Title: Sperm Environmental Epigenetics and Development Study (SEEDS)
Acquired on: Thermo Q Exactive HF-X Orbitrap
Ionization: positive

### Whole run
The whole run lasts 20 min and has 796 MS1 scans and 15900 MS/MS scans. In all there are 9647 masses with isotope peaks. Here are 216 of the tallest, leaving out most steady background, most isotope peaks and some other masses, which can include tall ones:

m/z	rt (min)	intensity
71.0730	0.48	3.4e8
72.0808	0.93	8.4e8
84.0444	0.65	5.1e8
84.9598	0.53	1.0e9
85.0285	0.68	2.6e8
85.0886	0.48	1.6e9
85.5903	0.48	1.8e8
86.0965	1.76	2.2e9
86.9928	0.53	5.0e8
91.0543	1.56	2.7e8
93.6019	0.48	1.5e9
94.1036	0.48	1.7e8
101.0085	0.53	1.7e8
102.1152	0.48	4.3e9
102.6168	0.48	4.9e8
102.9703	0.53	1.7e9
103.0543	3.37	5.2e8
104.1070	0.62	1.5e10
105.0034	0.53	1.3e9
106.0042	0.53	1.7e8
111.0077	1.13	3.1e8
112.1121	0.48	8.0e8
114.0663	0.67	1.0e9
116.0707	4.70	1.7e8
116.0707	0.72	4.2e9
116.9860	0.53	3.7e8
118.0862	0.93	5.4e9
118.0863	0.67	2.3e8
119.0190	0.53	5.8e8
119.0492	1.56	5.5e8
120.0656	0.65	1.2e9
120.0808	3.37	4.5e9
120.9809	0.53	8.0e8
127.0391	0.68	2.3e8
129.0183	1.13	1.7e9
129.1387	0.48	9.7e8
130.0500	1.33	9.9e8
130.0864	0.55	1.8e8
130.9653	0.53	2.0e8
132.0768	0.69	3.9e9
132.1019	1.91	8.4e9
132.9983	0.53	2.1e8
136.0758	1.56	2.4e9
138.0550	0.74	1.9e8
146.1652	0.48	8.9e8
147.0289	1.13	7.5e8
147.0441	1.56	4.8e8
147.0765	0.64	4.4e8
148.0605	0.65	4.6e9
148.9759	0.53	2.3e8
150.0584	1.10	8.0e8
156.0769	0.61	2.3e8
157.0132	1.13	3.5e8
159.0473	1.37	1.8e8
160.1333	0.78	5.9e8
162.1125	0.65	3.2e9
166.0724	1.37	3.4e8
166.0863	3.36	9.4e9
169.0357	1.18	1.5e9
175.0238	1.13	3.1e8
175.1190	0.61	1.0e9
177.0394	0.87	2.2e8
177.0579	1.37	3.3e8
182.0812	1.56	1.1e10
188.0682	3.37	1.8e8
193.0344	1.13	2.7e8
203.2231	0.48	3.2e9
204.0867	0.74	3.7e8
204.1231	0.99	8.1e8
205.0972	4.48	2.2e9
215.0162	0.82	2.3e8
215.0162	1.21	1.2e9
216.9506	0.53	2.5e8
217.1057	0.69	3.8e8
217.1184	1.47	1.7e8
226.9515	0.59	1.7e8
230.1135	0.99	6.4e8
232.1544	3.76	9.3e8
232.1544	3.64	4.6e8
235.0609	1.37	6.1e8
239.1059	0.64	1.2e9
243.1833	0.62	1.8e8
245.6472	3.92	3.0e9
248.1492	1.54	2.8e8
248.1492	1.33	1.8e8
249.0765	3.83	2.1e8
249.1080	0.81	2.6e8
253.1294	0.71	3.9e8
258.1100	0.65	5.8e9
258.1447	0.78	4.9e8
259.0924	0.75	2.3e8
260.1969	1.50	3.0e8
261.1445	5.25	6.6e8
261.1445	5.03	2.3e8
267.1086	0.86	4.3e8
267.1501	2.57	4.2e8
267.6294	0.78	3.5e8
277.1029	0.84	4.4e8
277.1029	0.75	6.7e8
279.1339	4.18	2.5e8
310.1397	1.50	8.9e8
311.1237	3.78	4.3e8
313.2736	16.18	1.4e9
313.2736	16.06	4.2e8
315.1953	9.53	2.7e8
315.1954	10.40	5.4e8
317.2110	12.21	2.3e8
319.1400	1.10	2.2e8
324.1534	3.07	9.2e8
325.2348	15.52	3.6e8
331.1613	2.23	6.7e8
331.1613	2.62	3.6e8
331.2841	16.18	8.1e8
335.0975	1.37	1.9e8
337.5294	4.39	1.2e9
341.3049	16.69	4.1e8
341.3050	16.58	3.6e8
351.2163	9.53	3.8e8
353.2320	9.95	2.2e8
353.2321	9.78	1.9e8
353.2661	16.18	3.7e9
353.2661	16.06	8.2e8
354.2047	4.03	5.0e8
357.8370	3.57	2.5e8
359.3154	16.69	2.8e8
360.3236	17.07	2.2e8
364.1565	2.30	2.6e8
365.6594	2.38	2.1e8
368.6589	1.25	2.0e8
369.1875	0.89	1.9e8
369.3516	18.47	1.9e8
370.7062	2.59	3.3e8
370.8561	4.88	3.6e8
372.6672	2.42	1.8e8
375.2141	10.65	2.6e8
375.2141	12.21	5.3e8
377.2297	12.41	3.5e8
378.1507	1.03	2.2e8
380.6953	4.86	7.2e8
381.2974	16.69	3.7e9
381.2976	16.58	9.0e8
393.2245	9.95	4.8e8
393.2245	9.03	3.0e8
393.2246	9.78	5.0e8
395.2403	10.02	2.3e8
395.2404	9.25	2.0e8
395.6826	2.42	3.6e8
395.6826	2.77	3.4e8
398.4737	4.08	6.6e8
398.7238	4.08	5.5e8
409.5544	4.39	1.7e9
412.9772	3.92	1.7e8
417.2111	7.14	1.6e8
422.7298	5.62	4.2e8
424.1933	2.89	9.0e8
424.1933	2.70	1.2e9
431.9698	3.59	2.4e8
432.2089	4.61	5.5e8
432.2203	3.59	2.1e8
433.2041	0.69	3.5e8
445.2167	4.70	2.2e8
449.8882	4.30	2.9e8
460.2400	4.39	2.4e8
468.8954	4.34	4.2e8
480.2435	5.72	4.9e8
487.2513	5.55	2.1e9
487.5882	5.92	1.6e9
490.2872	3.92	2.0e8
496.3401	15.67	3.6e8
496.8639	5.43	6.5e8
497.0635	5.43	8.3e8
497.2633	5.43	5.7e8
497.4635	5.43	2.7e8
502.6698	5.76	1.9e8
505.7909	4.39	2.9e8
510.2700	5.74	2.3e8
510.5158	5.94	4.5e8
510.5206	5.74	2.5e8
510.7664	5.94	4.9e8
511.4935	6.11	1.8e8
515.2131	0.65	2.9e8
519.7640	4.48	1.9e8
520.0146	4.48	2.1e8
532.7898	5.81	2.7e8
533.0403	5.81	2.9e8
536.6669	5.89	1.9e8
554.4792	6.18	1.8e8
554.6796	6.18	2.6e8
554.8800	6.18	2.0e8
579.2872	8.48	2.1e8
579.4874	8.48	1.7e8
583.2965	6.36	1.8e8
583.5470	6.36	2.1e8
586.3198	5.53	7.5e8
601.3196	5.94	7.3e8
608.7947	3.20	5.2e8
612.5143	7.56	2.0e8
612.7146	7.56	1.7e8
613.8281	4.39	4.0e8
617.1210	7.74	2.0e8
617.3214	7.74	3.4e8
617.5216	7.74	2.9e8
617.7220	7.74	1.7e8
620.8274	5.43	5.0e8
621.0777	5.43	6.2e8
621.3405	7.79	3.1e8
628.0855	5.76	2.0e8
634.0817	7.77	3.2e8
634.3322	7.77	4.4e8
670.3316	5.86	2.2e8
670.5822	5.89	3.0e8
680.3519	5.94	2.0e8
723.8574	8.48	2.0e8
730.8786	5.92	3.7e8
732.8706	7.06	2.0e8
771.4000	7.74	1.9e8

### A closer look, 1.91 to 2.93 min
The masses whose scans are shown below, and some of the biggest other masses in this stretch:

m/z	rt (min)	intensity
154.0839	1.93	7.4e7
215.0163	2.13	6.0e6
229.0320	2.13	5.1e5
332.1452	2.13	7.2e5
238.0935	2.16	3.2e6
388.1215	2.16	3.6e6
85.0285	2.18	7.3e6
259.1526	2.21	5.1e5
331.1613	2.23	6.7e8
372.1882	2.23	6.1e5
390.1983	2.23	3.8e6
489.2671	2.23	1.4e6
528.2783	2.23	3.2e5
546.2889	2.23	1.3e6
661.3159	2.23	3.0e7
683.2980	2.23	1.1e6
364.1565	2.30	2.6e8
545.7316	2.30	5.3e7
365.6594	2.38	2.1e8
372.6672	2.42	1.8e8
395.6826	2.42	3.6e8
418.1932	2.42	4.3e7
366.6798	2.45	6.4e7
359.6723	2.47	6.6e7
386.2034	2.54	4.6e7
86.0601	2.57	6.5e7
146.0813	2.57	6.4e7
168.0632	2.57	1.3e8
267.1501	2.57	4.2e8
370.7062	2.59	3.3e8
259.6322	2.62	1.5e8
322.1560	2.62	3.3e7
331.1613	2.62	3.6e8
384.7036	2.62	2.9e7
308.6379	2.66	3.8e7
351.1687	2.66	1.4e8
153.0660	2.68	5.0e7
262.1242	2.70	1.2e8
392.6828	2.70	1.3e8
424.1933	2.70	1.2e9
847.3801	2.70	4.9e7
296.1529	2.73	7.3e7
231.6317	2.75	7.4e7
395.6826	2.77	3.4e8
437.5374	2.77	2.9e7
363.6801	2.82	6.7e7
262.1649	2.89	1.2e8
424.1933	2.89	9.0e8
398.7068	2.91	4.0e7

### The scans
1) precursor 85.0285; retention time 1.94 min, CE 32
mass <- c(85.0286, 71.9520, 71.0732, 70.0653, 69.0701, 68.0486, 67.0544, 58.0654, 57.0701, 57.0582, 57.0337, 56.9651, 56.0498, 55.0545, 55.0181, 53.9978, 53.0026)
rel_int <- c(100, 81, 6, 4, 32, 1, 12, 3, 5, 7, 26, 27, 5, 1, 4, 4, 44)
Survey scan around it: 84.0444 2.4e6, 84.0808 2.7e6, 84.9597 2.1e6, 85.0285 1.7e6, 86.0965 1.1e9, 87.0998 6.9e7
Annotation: Composition C4H5O2+; not identified further. This ion alone may not settle the call. The spectrum may be mixed.

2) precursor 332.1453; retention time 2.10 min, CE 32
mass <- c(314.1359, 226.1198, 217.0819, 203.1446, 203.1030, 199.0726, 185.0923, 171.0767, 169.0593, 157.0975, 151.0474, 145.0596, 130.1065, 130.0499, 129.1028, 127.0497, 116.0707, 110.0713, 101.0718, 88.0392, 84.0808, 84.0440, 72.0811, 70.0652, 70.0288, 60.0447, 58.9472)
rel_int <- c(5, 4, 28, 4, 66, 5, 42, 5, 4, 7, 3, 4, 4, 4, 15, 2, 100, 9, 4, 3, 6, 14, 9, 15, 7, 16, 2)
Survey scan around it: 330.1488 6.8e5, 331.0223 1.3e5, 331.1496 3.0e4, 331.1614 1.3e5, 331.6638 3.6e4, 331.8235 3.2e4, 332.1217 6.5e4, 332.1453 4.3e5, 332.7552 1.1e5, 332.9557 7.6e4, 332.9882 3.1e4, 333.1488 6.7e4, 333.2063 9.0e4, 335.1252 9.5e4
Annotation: Likely formula C13H21N3O7 ([M+H]+, ion C13H22N3O7+). (p = 1.00).
Annotated peaks: 60.0447 C2H6NO+; 70.0288 C3H4NO+; 70.0652 C4H8N+; 72.0811 C4H10N+; 84.0440 C4H6NO+; 84.0808 C5H10N+; 110.0713 C5H8N3+; 116.0707 C5H10NO2+; 129.1028 C6H13N2O+; 130.0499 C5H8NO3+; 157.0975 C7H13N2O2+; 171.0767 C7H11N2O3+; 185.0923 C8H13N2O3+; 203.1030 C8H15N2O4+; 217.0819 C8H13N2O5+; 314.1359 C13H20N3O6+
Possible structures for C13H21N3O7 [M+H]+ (probability): NC(CCC(=O)NC(CO)C(=O)N1CCCC1C(=O)O)C(=O)O (in silico) (0.14); Glu-Ser-Pro, NC(CCC(=O)O)C(=O)NC(CO)C(=O)N1CCCC1C(=O)O (0.03); other (0.83)

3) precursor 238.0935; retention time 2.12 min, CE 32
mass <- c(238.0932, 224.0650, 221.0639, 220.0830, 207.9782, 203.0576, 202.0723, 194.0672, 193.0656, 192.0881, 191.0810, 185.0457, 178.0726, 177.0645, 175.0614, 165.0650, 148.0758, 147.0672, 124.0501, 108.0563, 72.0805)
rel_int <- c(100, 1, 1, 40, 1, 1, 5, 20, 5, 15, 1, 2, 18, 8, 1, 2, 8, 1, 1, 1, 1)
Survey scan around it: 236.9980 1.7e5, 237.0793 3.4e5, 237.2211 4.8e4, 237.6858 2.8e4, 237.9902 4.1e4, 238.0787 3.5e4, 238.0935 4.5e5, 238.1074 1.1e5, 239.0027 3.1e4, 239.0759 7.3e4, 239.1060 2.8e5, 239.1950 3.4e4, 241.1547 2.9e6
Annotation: [M+H]+ of Biopterin (C9H11N5O3); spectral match. c1nc2[nH]c(N)nc(=O)c2nc1C(O)C(C)O. Belongs to Organoheterocyclic compounds > Pteridines and derivatives.
Annotated peaks: 124.0501 C5H6N3O+; 147.0672 C7H7N4+; 175.0614 C8H7N4O+; 177.0645 C7H7N5O+•; 178.0726 C7H8N5O+; 185.0457 C9H5N4O+; 192.0881 C8H10N5O+; 194.0672 C7H8N5O2+; 202.0723 C9H8N5O+; 220.0830 C9H10N5O2+; 238.0932 precursor

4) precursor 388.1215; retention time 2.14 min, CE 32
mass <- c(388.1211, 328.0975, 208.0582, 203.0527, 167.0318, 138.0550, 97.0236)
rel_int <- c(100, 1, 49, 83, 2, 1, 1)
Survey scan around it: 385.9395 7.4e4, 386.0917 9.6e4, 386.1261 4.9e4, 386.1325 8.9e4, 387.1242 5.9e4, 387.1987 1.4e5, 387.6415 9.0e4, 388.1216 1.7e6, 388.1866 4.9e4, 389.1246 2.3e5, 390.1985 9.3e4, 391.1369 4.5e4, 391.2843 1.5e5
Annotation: Likely formula C14H23NO10 ([M+Na]+, ion C14H23NNaO10+). (p = 0.99). Likely class: Organooxygen compounds.
Annotated peaks: 203.0527 C6H12NaO6+; 208.0582 C8H11NNaO4+; 388.1211 precursor

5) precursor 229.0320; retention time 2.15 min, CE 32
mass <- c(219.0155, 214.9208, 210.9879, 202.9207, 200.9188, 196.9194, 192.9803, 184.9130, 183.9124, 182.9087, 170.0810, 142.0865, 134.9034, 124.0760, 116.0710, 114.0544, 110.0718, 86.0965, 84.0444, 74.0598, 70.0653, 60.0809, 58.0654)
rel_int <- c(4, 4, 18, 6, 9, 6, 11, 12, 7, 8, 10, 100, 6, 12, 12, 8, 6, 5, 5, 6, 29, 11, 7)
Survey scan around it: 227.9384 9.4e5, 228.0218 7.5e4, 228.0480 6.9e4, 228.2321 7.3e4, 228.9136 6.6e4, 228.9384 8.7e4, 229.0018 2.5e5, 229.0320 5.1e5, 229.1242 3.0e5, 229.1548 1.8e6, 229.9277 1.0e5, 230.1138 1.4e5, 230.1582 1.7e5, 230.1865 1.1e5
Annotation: No formula scored well. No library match. The spectrum may be mixed.

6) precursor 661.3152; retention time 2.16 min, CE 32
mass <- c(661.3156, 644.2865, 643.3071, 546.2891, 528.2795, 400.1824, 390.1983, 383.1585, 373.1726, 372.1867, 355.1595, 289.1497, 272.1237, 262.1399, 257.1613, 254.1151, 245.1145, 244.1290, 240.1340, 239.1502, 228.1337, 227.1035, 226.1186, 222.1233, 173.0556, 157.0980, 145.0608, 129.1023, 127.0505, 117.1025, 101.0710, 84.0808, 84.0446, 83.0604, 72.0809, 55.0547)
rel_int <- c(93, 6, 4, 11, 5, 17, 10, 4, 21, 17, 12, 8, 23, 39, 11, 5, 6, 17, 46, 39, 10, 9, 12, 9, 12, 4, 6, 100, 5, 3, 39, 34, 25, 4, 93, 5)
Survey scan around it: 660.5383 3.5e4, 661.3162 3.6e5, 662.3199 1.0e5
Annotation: Likely formula C26H44N8O12 ([M+H]+, ion C26H45N8O12+). (p = 0.98). Likely class: Carboxylic acids and derivatives.
Annotated peaks: 55.0547 C4H7+; 72.0809 C4H10N+; 84.0446 C4H6NO+; 84.0808 C5H10N+; 101.0710 C4H9N2O+; 127.0505 C5H7N2O2+; 129.1023 C6H13N2O+; 145.0608 C5H9N2O3+; 173.0556 C6H9N2O4+; 222.1233 C11H16N3O2+; 226.1186 C10H16N3O3+; 228.1337 C10H18N3O3+; 239.1502 C11H19N4O2+; 240.1340 C11H18N3O3+; 244.1290 C10H18N3O4+; 245.1145 C11H13N6O+; 254.1151 C12H12N7+; 257.1613 C11H21N4O3+; 262.1399 C10H20N3O5+; 272.1237 C11H18N3O5+; 355.1595 C14H27O10+; 373.1726 C15H25N4O7+; 546.2891 C22H40N7O9+; 661.3156 precursor
Possible structures for C26H44N8O12 [M+H]+ (probability): CC(C)C(NC(=O)CNC(=O)C(N)CC(=O)O)C(=O)NC(CCC(N)=O)C(=O)NC(CCCCN)C(=O)NC(CC(=O)O)C(=O)O (in silico) (0.11); other (0.89)

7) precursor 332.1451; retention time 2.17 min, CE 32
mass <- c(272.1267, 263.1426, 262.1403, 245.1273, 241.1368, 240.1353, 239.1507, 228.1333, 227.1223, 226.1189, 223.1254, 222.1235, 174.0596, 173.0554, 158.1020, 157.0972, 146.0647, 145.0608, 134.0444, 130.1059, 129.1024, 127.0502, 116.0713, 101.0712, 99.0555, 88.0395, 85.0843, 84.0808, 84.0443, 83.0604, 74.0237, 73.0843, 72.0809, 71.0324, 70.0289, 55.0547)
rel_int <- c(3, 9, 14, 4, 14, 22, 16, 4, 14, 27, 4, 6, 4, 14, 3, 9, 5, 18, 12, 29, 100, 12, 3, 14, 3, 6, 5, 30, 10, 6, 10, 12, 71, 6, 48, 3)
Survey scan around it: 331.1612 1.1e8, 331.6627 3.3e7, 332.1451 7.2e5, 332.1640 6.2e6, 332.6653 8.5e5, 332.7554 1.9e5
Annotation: Likely formula C13H21N3O7 ([M+H]+, ion C13H22N3O7+). (p = 0.97).
Annotated peaks: 70.0289 C3H4NO+; 72.0809 C4H10N+; 74.0237 C2H4NO2+; 83.0604 C4H7N2+; 84.0443 C4H6NO+; 84.0808 C5H10N+; 88.0395 C3H6NO2+; 101.0712 C4H9N2O+; 127.0502 C5H7N2O2+; 129.1024 C6H13N2O+; 134.0444 C4H8NO4+; 145.0608 C5H9N2O3+; 157.0972 C7H13N2O2+; 173.0554 C6H9N2O4+; 222.1235 C11H16N3O2+; 226.1189 C10H16N3O3+; 240.1353 C11H18N3O3+; 262.1403 C10H20N3O5+

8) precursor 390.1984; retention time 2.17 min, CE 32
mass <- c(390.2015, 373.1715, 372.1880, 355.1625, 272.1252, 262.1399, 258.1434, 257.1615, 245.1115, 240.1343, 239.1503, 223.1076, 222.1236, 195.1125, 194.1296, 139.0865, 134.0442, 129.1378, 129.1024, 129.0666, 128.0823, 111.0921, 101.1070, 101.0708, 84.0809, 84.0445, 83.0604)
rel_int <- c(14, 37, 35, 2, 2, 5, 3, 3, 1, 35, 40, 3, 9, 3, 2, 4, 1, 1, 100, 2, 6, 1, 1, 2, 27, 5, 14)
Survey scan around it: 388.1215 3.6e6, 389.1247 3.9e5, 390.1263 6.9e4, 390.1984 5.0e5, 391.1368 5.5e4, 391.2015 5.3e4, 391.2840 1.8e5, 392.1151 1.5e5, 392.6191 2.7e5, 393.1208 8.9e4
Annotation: Likely formula C15H27N5O7 ([M+H]+, ion C15H28N5O7+). (p = 1.00). Likely class: Polypeptides.
Annotated peaks: 83.0604 C4H7N2+; 84.0445 C4H6NO+; 84.0809 C5H10N+; 128.0823 C5H10N3O+; 129.1024 C6H13N2O+; 222.1236 C11H16N3O2+; 239.1503 C11H19N4O2+; 240.1343 C11H18N3O3+; 262.1399 C10H20N3O5+; 372.1880 C15H26N5O6+; 373.1715 C15H25N4O7+; 390.2015 precursor
Possible structures for C15H27N5O7 [M+H]+ (probability): Gln-Lys-Asp, NCCCCC(NC(=O)C(N)CCC(N)=O)C(=O)NC(CC(=O)O)C(=O)O (0.48); other (0.52)

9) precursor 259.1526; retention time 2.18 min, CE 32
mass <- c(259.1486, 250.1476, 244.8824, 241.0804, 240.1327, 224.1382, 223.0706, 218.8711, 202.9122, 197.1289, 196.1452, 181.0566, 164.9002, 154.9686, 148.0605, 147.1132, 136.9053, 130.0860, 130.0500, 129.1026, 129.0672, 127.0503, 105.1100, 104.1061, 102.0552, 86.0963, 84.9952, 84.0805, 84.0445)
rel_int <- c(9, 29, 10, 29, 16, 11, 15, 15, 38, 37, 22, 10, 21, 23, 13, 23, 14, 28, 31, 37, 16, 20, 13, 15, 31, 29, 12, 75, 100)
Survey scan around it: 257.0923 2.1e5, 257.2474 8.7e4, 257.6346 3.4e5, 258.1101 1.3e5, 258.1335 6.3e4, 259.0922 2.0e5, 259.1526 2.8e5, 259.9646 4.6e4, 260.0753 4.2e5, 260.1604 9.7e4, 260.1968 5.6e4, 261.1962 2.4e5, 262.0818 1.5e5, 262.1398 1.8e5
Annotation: Low-mass fragments fit 129.1026 C6H13N2O+, 86.0963 C5H12N+, 84.0805 C5H10N+, 84.0445 C4H6NO+. Possible markers: 86.0963 (leucine or isoleucine immonium), 84.0805 (lysine or pipecolate immonium), 84.0445 (glutamate or glutamine fragment). No formula scored well. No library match.

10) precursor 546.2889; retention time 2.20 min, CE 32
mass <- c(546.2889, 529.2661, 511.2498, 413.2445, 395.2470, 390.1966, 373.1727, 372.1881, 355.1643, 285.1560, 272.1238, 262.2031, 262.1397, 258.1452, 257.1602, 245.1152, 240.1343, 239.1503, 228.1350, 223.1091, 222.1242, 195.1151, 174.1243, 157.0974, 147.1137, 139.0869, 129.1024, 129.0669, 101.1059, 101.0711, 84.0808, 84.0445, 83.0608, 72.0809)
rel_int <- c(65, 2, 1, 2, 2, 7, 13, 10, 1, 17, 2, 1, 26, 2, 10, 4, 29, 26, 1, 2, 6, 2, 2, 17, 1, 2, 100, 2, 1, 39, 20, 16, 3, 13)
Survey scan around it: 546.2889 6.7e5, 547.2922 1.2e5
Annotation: Comes out with scan 6, which has this ion among its fragments, so it may be a piece broken off in the ion source. Going by this scan only: Likely formula C22H39N7O9 ([M+H]+, ion C22H40N7O9+). (p = 0.99). Likely class: Carboxylic acids and derivatives.
Annotated peaks: 72.0809 C4H10N+; 84.0445 C4H6NO+; 84.0808 C5H10N+; 101.0711 C4H9N2O+; 129.1024 C6H13N2O+; 157.0974 C7H13N2O2+; 222.1242 C11H16N3O2+; 239.1503 C11H19N4O2+; 240.1343 C11H18N3O3+; 245.1152 C11H13N6O+; 257.1602 C11H21N4O3+; 262.1397 C10H20N3O5+; 285.1560 C12H21N4O4+; 372.1881 C15H26N5O6+; 373.1727 C15H25N4O7+; 546.2889 precursor
Possible structures for C22H39N7O9 [M+H]+ (probability): CC(C)C(NC(=O)CN)C(=O)NC(CCC(N)=O)C(=O)NC(CCCCN)C(=O)NC(CC(=O)O)C(=O)O (in silico) (0.12); other (0.88)

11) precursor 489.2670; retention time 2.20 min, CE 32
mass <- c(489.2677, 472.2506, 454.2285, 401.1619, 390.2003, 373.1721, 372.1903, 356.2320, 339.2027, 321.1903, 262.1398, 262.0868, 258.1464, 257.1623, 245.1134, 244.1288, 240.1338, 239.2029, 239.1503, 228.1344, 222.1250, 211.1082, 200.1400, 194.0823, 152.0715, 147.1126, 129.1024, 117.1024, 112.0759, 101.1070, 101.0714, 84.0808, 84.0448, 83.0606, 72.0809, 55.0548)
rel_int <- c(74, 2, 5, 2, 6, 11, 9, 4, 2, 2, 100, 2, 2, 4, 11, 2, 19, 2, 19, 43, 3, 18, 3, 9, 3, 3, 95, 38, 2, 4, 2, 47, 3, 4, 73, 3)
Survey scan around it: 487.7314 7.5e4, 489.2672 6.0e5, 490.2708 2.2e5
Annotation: Likely formula C20H36N6O8 ([M+H]+, ion C20H37N6O8+). (p = 1.00). Likely class: Carboxylic acids and derivatives.
Annotated peaks: 72.0809 C4H10N+; 84.0808 C5H10N+; 101.1070 C5H13N2+; 117.1024 C5H13N2O+; 129.1024 C6H13N2O+; 194.0823 C10H12NO3+; 211.1082 C10H15N2O3+; 228.1344 C10H18N3O3+; 239.1503 C11H19N4O2+; 240.1338 C11H18N3O3+; 245.1134 C10H17N2O5+; 262.1398 C10H20N3O5+; 373.1721 C15H25N4O7+; 454.2285 C20H32N5O7+; 489.2677 precursor
Possible structures for C20H36N6O8 [M+H]+ (probability): CC(C)C(N)C(=O)NC(CCC(N)=O)C(=O)NC(CCCCN)C(=O)NC(CC(=O)O)C(=O)O (in silico) (0.17); other (0.83)

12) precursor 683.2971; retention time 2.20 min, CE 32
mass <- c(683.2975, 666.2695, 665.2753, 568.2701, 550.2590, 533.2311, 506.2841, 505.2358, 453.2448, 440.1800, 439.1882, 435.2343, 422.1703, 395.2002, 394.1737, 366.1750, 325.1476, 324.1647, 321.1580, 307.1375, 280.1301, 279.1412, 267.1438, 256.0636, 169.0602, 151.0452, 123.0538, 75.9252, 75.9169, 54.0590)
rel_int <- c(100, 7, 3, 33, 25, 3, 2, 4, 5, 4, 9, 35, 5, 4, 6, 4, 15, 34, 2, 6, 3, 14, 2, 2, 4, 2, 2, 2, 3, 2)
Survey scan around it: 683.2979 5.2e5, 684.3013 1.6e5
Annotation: Elutes with scan 6, and together they fit one molecule, C26H44N8O12, as [M+H]+ there and [M+Na]+ here. The ion is then C26H44N8NaO12+.
Annotated peaks: 123.0538 C4H8N2NaO+; 169.0602 C7H9N2O3+; 279.1412 C8H19N6O5+; 440.1800 C21H27N3NaO6+; 568.2701 C22H39N7NaO9+; 666.2695 C26H41N7NaO12+; 683.2975 precursor

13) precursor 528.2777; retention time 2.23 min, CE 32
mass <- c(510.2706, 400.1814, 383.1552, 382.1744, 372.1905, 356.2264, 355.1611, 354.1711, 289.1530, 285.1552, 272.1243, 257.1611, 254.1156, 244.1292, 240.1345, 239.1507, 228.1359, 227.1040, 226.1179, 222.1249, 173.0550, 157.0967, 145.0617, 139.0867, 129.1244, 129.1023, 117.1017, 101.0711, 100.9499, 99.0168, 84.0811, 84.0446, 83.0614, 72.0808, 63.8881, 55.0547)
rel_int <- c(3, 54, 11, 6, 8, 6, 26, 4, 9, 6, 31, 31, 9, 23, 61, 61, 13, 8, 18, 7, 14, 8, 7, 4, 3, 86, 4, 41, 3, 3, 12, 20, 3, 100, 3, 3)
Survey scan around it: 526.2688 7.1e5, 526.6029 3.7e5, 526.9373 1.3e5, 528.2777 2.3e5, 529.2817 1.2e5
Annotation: Composition C22H38N7O8+; not identified further. This ion alone may not settle the call. (p = 0.94).
Annotated peaks: 72.0808 C4H10N+; 84.0446 C4H6NO+; 84.0811 C5H10N+; 101.0711 C4H9N2O+; 129.1023 C6H13N2O+; 139.0867 C7H11N2O+; 145.0617 C5H9N2O3+; 157.0967 C7H13N2O2+; 173.0550 C6H9N2O4+; 227.1040 C11H11N6+; 239.1507 C11H19N4O2+; 240.1345 C11H18N3O3+; 244.1292 C10H18N3O4+; 254.1156 C12H12N7+; 257.1611 C11H21N4O3+; 272.1243 C11H18N3O5+; 355.1611 C15H23N4O6+; 356.2264 C11H30N7O6+

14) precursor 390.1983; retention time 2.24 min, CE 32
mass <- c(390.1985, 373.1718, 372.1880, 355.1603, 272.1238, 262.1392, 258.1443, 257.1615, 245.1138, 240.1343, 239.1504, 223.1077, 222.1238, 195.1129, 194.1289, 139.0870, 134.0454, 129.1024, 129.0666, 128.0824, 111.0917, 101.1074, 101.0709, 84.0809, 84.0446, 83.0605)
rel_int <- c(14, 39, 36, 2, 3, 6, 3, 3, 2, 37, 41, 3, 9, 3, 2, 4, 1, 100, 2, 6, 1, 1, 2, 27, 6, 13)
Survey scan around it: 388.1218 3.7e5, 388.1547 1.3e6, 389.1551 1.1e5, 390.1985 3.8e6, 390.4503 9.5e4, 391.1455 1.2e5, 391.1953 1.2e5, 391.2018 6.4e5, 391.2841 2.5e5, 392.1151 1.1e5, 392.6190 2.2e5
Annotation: Likely formula C15H27N5O7 ([M+H]+, ion C15H28N5O7+). (p = 1.00). Likely class: Polypeptides.
Annotated peaks: 83.0605 C4H7N2+; 84.0446 C4H6NO+; 84.0809 C5H10N+; 128.0824 C5H10N3O+; 129.1024 C6H13N2O+; 222.1238 C11H16N3O2+; 239.1504 C11H19N4O2+; 240.1343 C11H18N3O3+; 262.1392 C10H20N3O5+; 372.1880 C15H26N5O6+; 373.1718 C15H25N4O7+; 390.1985 precursor
Possible structures for C15H27N5O7 [M+H]+ (probability): Gln-Lys-Asp, NCCCCC(NC(=O)C(N)CCC(N)=O)C(=O)NC(CC(=O)O)C(=O)O (0.48); other (0.52)

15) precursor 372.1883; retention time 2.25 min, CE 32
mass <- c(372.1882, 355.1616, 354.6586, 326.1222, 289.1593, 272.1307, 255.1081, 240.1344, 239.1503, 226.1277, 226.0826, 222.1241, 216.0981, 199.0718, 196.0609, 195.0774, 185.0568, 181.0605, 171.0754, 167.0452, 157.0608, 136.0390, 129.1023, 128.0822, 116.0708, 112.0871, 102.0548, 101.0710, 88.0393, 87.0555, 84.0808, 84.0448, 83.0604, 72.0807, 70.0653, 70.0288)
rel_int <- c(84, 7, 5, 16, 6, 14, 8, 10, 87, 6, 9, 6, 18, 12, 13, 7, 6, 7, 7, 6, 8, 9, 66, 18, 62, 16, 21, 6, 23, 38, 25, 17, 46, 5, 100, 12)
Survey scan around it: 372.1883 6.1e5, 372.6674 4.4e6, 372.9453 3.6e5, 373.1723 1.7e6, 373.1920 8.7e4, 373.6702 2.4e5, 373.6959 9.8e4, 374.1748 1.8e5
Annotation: Elutes with scan 6, whose fragments include this mass, so it may be a piece broken off in the ion source. Going by this scan only: Composition C15H26N5O6+; not identified further. This ion alone may not settle the call. (p = 0.96).
Annotated peaks: 70.0288 C3H4NO+; 70.0653 C4H8N+; 72.0807 C4H10N+; 83.0604 C4H7N2+; 84.0448 C4H6NO+; 84.0808 C5H10N+; 87.0555 C3H7N2O+; 88.0393 C3H6NO2+; 101.0710 C4H9N2O+; 102.0548 C4H8NO2+; 112.0871 C5H10N3+; 116.0708 C5H10NO2+; 128.0822 C5H10N3O+; 129.1023 C6H13N2O+; 136.0390 C7H6NO2+; 157.0608 C6H9N2O3+; 167.0452 C7H7N2O3+; 181.0605 C8H9N2O3+; 185.0568 C7H9N2O4+; 195.0774 C9H11N2O3+; 196.0609 C9H10NO4+; 199.0718 C8H11N2O4+; 216.0981 C8H14N3O4+; 222.1241 C11H16N3O2+; 226.0826 C9H12N3O4+; 239.1503 C11H19N4O2+; 240.1344 C11H18N3O3+; 255.1081 C10H15N4O4+; 326.1222 C13H18N4O6+•; 355.1616 C15H23N4O6+; 372.1882 precursor

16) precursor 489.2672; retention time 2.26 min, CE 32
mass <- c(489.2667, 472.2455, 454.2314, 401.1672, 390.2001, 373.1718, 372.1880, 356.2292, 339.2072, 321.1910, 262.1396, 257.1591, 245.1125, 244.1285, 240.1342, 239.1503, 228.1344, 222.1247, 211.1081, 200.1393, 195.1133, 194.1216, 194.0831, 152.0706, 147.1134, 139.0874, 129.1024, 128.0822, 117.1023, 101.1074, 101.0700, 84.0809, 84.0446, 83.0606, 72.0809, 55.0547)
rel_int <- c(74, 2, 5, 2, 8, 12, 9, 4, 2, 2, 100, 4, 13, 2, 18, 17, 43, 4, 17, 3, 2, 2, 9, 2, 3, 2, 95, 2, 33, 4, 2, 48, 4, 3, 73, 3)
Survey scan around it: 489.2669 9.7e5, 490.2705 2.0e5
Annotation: Likely formula C20H36N6O8 ([M+H]+, ion C20H37N6O8+). (p = 1.00). Likely class: Carboxylic acids and derivatives.
Annotated peaks: 72.0809 C4H10N+; 84.0446 C4H6NO+; 84.0809 C5H10N+; 117.1023 C5H13N2O+; 129.1024 C6H13N2O+; 211.1081 C10H15N2O3+; 222.1247 C11H16N3O2+; 228.1344 C10H18N3O3+; 239.1503 C11H19N4O2+; 240.1342 C11H18N3O3+; 262.1396 C10H20N3O5+; 372.1880 C15H26N5O6+; 373.1718 C15H25N4O7+; 454.2314 C20H32N5O7+; 489.2667 precursor
Possible structures for C20H36N6O8 [M+H]+ (probability): CC(C)C(N)C(=O)NC(CCC(N)=O)C(=O)NC(CCCCN)C(=O)NC(CC(=O)O)C(=O)O (in silico) (0.17); other (0.83)

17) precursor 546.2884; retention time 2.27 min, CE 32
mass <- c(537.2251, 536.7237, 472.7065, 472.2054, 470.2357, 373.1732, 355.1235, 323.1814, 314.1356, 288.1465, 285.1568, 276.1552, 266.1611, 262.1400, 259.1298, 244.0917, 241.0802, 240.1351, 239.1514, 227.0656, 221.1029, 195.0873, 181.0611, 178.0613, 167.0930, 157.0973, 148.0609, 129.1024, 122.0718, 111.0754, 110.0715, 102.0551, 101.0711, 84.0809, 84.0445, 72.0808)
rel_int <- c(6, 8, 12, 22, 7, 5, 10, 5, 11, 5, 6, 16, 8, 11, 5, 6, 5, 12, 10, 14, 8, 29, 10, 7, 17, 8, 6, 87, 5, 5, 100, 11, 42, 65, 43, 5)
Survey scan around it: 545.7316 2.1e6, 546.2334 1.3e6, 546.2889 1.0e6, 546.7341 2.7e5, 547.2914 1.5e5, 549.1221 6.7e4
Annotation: Appears at about the same time as scan 6, which has this ion among its fragments, so it may be a piece broken off in the ion source. From this scan alone: Likely formula C22H39N7O9 ([M+H]+, ion C22H40N7O9+). A better scan would help confirm this. (p = 0.92) The spectrum may be mixed.
Annotated peaks: 72.0808 C4H10N+; 84.0445 C4H6NO+; 84.0809 C5H10N+; 101.0711 C4H9N2O+; 102.0551 C4H8NO2+; 110.0715 C5H8N3+; 122.0718 C6H8N3+; 129.1024 C6H13N2O+; 157.0973 C7H13N2O2+; 167.0930 C7H11N4O+; 178.0613 C8H8N3O2+; 181.0611 C8H9N2O3+; 227.0656 C9H11N2O5+; 240.1351 C11H18N3O3+; 262.1400 C10H20N3O5+; 266.1611 C12H20N5O2+; 276.1552 C11H22N3O5+; 285.1568 C12H21N4O4+; 288.1465 C14H18N5O2+; 314.1356 C13H20N3O6+; 323.1814 C13H27N2O7+; 355.1235 C12H17N7O6+•; 470.2357 C19H32N7O7+; 472.2054 C19H30N5O9+
Possible structures for C22H39N7O9 [M+H]+ (probability): CC(C)C(NC(=O)CN)C(=O)NC(CCC(N)=O)C(=O)NC(CCCCN)C(=O)NC(CC(=O)O)C(=O)O (in silico) (0.11); other (0.89)

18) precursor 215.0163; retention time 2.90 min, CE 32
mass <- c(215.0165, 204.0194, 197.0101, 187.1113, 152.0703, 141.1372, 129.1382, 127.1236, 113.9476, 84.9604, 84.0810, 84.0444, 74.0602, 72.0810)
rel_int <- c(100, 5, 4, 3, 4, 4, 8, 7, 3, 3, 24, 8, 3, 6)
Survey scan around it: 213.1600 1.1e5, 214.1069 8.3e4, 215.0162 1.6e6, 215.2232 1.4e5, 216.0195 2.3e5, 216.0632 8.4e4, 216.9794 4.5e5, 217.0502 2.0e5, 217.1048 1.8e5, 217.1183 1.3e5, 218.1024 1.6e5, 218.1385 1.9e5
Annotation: No formula scored well. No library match.

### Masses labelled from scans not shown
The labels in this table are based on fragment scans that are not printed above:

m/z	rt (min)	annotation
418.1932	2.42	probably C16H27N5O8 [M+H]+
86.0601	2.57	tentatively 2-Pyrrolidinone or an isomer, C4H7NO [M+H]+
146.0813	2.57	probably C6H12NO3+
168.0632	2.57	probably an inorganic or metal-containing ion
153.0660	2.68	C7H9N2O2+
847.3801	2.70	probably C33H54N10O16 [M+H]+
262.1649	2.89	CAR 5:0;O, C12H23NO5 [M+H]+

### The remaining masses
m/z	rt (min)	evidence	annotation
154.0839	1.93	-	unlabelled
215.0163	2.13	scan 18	unlabelled
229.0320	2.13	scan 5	unlabelled
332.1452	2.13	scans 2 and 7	probably C13H21N3O7 [M+H]+
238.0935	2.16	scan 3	putatively Biopterin, C9H11N5O3 [M+H]+
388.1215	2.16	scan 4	probably C14H23NO10 [M+Na]+
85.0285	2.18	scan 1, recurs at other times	probably C4H5O2+ (the spectrum may be mixed) (perhaps background, or a peak's tail)
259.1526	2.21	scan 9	unlabelled
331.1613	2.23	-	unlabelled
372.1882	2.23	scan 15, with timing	C15H26N5O6+, probably an in-source fragment of the molecule that gives 661.3159 (C26H44N8O12)
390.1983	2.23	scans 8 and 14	probably C15H27N5O7 [M+H]+
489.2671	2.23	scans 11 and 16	probably C20H36N6O8 [M+H]+
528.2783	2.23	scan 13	probably C22H38N7O8+
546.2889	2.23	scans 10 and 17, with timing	C22H40N7O9+, probably an in-source fragment of the molecule that gives 661.3159 (C26H44N8O12)
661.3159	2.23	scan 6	probably C26H44N8O12 [M+H]+
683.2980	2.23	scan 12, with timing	probably [M+Na]+ of the molecule that gives 661.3159 (C26H44N8O12)
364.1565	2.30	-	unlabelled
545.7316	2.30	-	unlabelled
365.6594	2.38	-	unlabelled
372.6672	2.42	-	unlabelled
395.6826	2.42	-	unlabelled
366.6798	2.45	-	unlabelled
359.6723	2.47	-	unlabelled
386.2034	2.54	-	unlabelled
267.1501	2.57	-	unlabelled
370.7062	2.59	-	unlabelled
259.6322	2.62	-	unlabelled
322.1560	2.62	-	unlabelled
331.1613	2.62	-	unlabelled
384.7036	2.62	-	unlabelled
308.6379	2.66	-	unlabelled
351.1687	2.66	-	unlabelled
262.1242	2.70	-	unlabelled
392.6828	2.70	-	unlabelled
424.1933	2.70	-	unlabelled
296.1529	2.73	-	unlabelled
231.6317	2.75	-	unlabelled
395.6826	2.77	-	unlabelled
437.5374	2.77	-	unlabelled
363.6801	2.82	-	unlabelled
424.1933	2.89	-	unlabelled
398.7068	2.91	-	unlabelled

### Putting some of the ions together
- At 2.23 min, 4 masses probably come from one molecule, C26H44N8O12: 661.3159 [M+H]+, 683.2980 [M+Na]+, 372.1882 fragment and 546.2889 fragment.